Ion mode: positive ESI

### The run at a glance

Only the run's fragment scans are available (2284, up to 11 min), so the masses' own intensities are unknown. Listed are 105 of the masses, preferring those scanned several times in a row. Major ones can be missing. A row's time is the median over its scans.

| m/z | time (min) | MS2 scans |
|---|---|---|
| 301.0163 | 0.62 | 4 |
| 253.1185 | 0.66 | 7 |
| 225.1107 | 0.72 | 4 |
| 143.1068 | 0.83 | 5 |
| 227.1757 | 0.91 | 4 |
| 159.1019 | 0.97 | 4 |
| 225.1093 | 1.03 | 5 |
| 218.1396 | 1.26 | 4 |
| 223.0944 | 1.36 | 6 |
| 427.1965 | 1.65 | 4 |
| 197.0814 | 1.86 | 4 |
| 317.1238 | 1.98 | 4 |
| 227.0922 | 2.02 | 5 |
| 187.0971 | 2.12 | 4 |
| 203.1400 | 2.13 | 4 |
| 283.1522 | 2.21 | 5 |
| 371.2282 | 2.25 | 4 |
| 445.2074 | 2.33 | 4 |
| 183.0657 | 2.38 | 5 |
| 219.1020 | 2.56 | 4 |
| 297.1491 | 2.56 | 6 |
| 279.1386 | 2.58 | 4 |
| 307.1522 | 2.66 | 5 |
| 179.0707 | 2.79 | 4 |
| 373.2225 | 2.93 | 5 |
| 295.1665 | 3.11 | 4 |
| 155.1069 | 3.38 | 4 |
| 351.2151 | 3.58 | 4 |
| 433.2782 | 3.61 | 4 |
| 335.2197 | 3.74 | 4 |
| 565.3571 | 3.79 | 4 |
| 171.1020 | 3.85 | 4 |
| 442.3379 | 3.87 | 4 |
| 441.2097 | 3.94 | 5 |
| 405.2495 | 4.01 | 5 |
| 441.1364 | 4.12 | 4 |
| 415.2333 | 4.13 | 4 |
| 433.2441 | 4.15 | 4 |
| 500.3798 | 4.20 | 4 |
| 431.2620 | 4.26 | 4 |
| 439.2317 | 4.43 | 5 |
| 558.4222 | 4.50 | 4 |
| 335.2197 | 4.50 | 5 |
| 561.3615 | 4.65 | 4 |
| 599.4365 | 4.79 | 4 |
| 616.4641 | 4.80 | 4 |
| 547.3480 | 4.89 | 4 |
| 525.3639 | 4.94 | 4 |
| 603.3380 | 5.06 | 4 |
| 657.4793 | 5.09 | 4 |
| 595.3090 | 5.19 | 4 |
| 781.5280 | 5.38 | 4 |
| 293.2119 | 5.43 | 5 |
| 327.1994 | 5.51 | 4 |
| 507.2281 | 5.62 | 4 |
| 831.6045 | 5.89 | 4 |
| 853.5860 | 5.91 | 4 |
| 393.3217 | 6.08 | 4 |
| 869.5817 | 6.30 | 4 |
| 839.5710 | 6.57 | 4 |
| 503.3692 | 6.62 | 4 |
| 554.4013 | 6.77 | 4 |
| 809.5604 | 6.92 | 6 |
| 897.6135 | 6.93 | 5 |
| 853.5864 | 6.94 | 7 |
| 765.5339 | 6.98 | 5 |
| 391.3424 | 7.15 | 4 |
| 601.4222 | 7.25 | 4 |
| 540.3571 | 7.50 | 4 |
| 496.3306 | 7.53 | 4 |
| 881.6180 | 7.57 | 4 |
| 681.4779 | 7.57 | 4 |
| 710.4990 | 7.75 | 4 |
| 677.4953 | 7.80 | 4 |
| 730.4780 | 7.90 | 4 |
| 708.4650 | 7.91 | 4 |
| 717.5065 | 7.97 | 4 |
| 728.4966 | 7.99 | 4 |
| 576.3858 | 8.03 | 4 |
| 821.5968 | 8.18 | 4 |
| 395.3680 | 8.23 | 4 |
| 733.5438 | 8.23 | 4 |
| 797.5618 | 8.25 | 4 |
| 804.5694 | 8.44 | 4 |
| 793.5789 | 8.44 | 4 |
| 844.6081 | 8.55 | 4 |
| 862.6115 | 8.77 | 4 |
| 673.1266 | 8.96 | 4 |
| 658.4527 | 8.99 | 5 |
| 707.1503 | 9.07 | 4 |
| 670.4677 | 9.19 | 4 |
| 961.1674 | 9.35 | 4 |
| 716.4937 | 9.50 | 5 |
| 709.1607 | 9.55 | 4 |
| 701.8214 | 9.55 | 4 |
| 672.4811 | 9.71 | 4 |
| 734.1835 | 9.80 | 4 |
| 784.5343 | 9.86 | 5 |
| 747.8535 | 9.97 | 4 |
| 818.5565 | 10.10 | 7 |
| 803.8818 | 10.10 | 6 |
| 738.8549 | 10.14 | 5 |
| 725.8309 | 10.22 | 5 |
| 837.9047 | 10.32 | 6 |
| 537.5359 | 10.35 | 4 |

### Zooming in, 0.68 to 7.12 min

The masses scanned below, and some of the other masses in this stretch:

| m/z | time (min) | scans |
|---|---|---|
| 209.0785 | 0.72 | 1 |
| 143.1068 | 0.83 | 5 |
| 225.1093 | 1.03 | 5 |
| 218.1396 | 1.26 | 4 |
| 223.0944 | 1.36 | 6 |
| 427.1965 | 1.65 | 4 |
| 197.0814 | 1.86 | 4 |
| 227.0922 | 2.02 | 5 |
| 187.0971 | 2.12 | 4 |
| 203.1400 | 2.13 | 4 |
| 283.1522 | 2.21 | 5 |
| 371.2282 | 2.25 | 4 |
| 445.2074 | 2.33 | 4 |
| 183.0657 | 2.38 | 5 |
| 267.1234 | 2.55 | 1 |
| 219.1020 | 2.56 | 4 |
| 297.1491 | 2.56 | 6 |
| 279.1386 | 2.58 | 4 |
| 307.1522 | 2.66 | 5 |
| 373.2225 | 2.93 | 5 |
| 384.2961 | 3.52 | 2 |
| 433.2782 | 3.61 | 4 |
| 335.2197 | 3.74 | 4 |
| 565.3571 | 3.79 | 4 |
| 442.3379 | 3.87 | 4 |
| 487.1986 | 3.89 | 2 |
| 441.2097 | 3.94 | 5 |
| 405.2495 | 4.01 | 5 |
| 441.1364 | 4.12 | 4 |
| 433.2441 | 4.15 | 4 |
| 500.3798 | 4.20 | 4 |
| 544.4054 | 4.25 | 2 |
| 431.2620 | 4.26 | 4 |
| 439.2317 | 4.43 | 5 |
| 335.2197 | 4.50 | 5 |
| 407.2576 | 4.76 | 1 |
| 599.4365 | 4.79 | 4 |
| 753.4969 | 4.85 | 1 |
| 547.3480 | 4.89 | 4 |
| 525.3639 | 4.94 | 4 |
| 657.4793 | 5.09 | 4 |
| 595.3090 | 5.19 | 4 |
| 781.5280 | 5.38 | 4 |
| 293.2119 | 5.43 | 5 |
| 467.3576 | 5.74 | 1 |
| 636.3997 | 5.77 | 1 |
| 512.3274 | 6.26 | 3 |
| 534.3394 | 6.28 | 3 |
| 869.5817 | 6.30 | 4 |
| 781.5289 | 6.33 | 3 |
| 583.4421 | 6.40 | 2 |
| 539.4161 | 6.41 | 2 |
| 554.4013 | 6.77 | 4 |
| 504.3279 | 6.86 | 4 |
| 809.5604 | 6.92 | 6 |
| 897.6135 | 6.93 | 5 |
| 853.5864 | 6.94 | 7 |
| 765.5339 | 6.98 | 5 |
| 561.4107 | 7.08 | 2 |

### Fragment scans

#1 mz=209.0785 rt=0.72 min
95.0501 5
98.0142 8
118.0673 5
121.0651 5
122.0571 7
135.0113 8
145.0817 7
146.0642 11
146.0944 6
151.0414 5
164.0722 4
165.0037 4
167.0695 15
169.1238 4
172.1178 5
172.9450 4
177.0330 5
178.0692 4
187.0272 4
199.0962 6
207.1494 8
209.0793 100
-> Best ion formula, uncertain: C9H14NaO4+. This ion alone may not settle the call.

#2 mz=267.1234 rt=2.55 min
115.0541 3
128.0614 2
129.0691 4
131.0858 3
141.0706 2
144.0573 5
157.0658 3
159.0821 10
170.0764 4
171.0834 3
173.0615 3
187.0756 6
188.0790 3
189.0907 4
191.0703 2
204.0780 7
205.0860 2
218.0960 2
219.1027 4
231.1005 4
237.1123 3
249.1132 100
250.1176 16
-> The ion is C14H19O5+. This scan alone may not settle the call.

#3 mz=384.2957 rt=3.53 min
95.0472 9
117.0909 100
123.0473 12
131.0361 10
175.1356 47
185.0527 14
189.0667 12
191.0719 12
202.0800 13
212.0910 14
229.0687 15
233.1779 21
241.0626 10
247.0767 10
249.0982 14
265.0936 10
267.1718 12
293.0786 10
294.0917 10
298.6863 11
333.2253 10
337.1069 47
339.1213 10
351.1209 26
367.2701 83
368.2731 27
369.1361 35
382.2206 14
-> Best ion formula, uncertain: C18H42NO7+.

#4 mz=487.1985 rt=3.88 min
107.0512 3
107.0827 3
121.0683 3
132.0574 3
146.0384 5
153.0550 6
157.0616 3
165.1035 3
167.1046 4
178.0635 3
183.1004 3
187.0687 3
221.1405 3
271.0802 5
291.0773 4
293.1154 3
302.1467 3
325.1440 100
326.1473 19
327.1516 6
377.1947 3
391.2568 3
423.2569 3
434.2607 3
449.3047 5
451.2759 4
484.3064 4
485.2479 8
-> Best ion formula, uncertain: C26H31O9+. This scan alone may not settle the call. Confidence 0.82.
Peak assignments: 325.1440 C20H21O4+ | 271.0802 C12H15O7+ | 153.0550 C8H9O3+

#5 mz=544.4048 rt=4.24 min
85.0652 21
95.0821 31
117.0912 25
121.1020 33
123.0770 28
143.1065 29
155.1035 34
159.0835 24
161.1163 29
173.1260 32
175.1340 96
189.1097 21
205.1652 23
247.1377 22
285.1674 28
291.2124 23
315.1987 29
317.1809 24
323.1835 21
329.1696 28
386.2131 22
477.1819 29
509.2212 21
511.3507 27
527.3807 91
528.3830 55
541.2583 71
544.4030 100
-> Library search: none. No formula scored well. Small ions: 143.1065 C8H15O2+, 117.0912 C6H13O2+, 85.0652 C5H9O+.

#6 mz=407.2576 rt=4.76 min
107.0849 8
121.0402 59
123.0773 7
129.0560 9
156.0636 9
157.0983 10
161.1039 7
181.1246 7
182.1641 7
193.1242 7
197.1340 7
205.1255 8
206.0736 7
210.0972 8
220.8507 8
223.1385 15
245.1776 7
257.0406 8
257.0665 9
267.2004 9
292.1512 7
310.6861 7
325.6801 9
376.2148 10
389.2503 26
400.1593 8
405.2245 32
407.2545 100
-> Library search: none. No formula scored well. Neutral losses: CH5N to 376.2148. Small ions: 107.0849 C8H11+.

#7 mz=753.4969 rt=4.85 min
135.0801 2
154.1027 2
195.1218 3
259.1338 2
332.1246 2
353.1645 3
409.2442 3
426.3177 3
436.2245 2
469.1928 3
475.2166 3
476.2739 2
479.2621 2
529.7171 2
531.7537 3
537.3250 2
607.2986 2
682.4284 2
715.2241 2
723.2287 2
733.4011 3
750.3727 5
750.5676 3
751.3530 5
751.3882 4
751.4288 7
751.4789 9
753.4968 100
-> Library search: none. No formula scored well. Small ions: 135.0801 C9H11O+.

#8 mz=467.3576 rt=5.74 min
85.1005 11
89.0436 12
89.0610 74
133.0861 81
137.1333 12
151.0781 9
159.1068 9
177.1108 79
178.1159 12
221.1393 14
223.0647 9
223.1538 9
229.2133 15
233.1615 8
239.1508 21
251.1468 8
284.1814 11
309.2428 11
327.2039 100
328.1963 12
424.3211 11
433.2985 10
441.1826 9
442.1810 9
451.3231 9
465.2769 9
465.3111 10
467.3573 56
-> Best ion formula, uncertain: C24H51O8+.

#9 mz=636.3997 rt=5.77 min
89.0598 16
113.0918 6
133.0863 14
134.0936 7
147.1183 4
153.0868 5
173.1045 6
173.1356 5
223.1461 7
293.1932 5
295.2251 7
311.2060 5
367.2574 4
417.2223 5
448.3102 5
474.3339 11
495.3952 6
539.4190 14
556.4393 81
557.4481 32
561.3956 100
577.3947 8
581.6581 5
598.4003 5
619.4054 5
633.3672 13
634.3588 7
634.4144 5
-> Best ion formula, uncertain: C28H62NO12S+. This scan alone may not settle the call.

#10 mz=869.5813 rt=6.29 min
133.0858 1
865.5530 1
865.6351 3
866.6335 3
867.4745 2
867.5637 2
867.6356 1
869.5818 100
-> Best ion formula, uncertain: C42H86NaO16+. This ion alone may not settle the call.

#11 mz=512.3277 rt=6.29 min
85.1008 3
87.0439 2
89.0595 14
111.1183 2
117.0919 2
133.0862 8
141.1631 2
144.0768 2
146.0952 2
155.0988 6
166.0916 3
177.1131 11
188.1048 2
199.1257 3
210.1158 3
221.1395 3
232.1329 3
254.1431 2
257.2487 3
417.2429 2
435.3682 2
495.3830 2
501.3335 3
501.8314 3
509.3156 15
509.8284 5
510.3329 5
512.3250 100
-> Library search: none. No formula scored well. Small ions: 141.1631 C10H21+, 133.0862 C6H13O3+, 89.0595 C4H9O2+, 87.0439 C4H7O2+, 85.1008 C6H13+.

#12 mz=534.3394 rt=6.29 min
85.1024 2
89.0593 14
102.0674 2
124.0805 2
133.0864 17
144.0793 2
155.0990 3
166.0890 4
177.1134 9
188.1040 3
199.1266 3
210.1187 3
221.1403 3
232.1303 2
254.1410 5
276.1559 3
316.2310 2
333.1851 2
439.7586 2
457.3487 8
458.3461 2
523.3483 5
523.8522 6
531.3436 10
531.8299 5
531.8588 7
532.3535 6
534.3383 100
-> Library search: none. No formula scored well. Small ions: 133.0864 C6H13O3+, 89.0593 C4H9O2+.

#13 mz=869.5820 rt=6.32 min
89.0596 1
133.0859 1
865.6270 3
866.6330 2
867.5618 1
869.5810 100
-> Best ion formula, uncertain: C42H86NaO16+. This ion alone may not settle the call.

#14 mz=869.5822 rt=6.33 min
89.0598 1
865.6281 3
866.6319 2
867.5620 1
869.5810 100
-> Best ion formula, uncertain: C42H86NaO16+. This ion alone may not settle the call.

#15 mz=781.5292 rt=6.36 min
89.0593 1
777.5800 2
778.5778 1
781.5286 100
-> Best ion formula, uncertain: C38H78NaO14+. This ion alone may not settle the call.

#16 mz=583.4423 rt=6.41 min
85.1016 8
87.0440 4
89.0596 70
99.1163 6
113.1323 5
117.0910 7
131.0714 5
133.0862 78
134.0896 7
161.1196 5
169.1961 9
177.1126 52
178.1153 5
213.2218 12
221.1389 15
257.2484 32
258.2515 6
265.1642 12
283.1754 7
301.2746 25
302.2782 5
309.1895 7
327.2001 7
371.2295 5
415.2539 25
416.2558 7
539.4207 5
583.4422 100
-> [M+H]+ of C30H62O10; a weak lead is Polidocanol, CCCCCCCCCCCCOCCOCCOCCOCCOCCOCCOCCOCCOCCO or something close to it. Confidence 0.58. Class: Organooxygen compounds.
Peak assignments: 583.4422 precursor | 415.2539 C18H39O10+ | 327.2001 C14H31O8+ | 309.1895 C14H29O7+ | 301.2746 C18H37O3+ | 283.1754 C12H27O7+ | 265.1642 C12H25O6+ | 221.1389 C10H21O5+ | 213.2218 C14H29O+ | 177.1126 C8H17O4+ | 133.0862 C6H13O3+ | 117.0910 C6H13O2+ | 113.1323 C8H17+ | 99.1163 C7H15+ | 89.0596 C4H9O2+ | 87.0440 C4H7O2+ | 85.1016 C6H13+

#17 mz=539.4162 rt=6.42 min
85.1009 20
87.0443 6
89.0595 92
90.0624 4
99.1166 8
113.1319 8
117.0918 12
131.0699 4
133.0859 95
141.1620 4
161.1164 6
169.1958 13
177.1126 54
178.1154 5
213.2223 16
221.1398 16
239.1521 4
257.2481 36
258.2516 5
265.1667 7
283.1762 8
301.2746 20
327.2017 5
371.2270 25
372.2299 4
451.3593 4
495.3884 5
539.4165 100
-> [M+H]+ of C28H58O9; a weak lead is Octaethylene glycol monododecyl ether, CCCCCCCCCCCCOCCOCCOCCOCCOCCOCCOCCOCCO or something close to it. Confidence 0.51. Class: Organooxygen compounds.
Peak assignments: 539.4165 precursor | 495.3884 C26H55O8+ loss of C2H4O | 371.2270 C16H35O9+ | 327.2017 C14H31O8+ | 257.2481 C16H33O2+ | 177.1126 C8H17O4+ | 169.1958 C12H25+ | 161.1164 C8H17O3+ | 133.0859 C6H13O3+ | 131.0699 C6H11O3+ | 113.1319 C8H17+ | 99.1166 C7H15+ | 89.0595 C4H9O2+ | 87.0443 C4H7O2+ | 85.1009 C6H13+

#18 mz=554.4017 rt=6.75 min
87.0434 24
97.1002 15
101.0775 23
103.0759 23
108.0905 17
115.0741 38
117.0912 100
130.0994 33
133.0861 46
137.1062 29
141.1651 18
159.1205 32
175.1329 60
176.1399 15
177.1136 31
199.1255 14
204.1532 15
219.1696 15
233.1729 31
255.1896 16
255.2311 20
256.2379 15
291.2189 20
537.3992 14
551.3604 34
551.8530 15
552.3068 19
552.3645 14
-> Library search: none. No formula scored well. Small ions: 133.0861 C6H13O3+, 117.0912 C6H13O2+, 103.0759 C5H11O2+, 87.0434 C4H7O2+.

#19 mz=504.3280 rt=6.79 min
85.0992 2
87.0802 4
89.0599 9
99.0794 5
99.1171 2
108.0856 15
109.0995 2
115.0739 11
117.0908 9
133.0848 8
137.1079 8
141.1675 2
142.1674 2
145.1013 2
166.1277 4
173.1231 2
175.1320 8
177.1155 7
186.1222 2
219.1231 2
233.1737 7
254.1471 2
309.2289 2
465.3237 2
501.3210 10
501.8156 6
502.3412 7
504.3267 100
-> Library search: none. No formula scored well. Small ions: 145.1013 C11H13+, 117.0908 C6H13O2+, 99.1171 C7H15+, 89.0599 C4H9O2+, 87.0802 C5H11O+.

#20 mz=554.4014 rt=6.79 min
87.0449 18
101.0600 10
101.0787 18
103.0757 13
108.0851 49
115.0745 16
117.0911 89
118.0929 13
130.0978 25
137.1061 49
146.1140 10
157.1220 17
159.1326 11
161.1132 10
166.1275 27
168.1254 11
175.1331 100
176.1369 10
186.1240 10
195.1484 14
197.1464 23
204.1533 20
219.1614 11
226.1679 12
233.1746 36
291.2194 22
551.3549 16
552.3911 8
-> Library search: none. No formula scored well. Small ions: 157.1220 C9H17O2+, 117.0911 C6H13O2+, 103.0757 C5H11O2+, 101.0600 C5H9O2+.

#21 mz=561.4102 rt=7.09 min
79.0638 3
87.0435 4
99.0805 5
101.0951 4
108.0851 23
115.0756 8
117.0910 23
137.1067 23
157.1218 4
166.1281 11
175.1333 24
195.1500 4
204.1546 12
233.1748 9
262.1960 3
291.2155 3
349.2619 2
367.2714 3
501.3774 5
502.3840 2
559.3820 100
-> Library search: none. No formula scored well. Small ions: 137.1067 C8H13N2+, 117.0910 C6H13O2+, 115.0756 C6H11O2+, 99.0805 C6H11O+.

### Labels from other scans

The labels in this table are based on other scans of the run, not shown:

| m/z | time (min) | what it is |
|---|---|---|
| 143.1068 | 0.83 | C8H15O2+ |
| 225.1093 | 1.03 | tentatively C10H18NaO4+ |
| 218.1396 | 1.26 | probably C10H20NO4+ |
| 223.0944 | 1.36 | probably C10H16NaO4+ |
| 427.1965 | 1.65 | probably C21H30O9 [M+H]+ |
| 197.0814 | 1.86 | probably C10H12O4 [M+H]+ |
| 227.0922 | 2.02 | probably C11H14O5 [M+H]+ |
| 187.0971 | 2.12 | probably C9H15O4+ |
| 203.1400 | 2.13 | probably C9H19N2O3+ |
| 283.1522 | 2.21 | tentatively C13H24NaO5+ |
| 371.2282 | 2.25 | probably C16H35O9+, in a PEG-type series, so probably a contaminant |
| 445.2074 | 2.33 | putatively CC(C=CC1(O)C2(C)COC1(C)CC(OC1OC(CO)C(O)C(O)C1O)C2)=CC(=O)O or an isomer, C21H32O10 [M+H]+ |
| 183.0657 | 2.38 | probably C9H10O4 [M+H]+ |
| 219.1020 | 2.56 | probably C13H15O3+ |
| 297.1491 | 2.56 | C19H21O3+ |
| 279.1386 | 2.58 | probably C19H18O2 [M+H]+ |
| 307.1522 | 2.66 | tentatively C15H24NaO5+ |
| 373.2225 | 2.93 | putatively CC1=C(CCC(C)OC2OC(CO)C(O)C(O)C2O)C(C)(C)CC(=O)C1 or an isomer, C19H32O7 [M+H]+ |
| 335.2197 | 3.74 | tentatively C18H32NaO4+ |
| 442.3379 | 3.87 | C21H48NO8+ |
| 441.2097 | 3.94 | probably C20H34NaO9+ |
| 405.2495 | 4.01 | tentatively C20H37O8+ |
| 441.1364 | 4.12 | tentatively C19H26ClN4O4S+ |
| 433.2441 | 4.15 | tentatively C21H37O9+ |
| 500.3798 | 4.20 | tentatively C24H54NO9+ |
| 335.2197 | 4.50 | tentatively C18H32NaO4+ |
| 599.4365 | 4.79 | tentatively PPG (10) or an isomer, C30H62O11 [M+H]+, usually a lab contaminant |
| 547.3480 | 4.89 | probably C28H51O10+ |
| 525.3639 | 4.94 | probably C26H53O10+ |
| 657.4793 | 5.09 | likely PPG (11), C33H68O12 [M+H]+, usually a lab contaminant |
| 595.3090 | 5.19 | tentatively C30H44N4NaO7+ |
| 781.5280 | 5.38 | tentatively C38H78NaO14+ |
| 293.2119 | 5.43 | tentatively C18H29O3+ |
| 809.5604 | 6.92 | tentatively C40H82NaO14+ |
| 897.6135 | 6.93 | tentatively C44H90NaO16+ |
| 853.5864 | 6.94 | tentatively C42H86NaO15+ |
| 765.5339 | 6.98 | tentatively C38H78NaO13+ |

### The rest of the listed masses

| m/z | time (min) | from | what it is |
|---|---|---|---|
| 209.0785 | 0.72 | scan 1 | tentatively C9H14NaO4+ |
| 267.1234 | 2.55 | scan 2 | probably C14H19O5+ |
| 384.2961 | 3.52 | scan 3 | tentatively C18H42NO7+ |
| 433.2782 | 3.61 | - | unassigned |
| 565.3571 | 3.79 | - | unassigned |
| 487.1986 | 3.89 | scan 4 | tentatively C26H31O9+ |
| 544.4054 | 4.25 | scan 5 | unassigned |
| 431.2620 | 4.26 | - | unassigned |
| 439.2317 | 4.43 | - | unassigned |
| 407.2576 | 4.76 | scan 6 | unassigned |
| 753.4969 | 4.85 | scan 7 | unassigned |
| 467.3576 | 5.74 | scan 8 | tentatively C24H51O8+ |
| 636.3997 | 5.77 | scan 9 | tentatively C28H62NO12S+ |
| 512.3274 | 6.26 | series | likely an ethoxylated polymer, in a series with steps of C2H4O |
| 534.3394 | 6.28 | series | likely an ethoxylated polymer, in a series with steps of C2H4O |
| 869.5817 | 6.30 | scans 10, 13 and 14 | tentatively C42H86NaO16+, in a PEG-type series, so probably a contaminant |
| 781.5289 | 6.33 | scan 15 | tentatively C38H78NaO14+, in a PEG-type series, so probably a contaminant |
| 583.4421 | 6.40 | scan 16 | tentatively Polidocanol or an isomer, C30H62O10 [M+H]+, usually a lab contaminant |
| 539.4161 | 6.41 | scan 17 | tentatively Octaethylene glycol monododecyl ether or an isomer, C28H58O9 [M+H]+, usually a lab contaminant |
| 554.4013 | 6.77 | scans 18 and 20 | unassigned |
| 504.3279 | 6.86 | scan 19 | unassigned |
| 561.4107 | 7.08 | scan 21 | unassigned |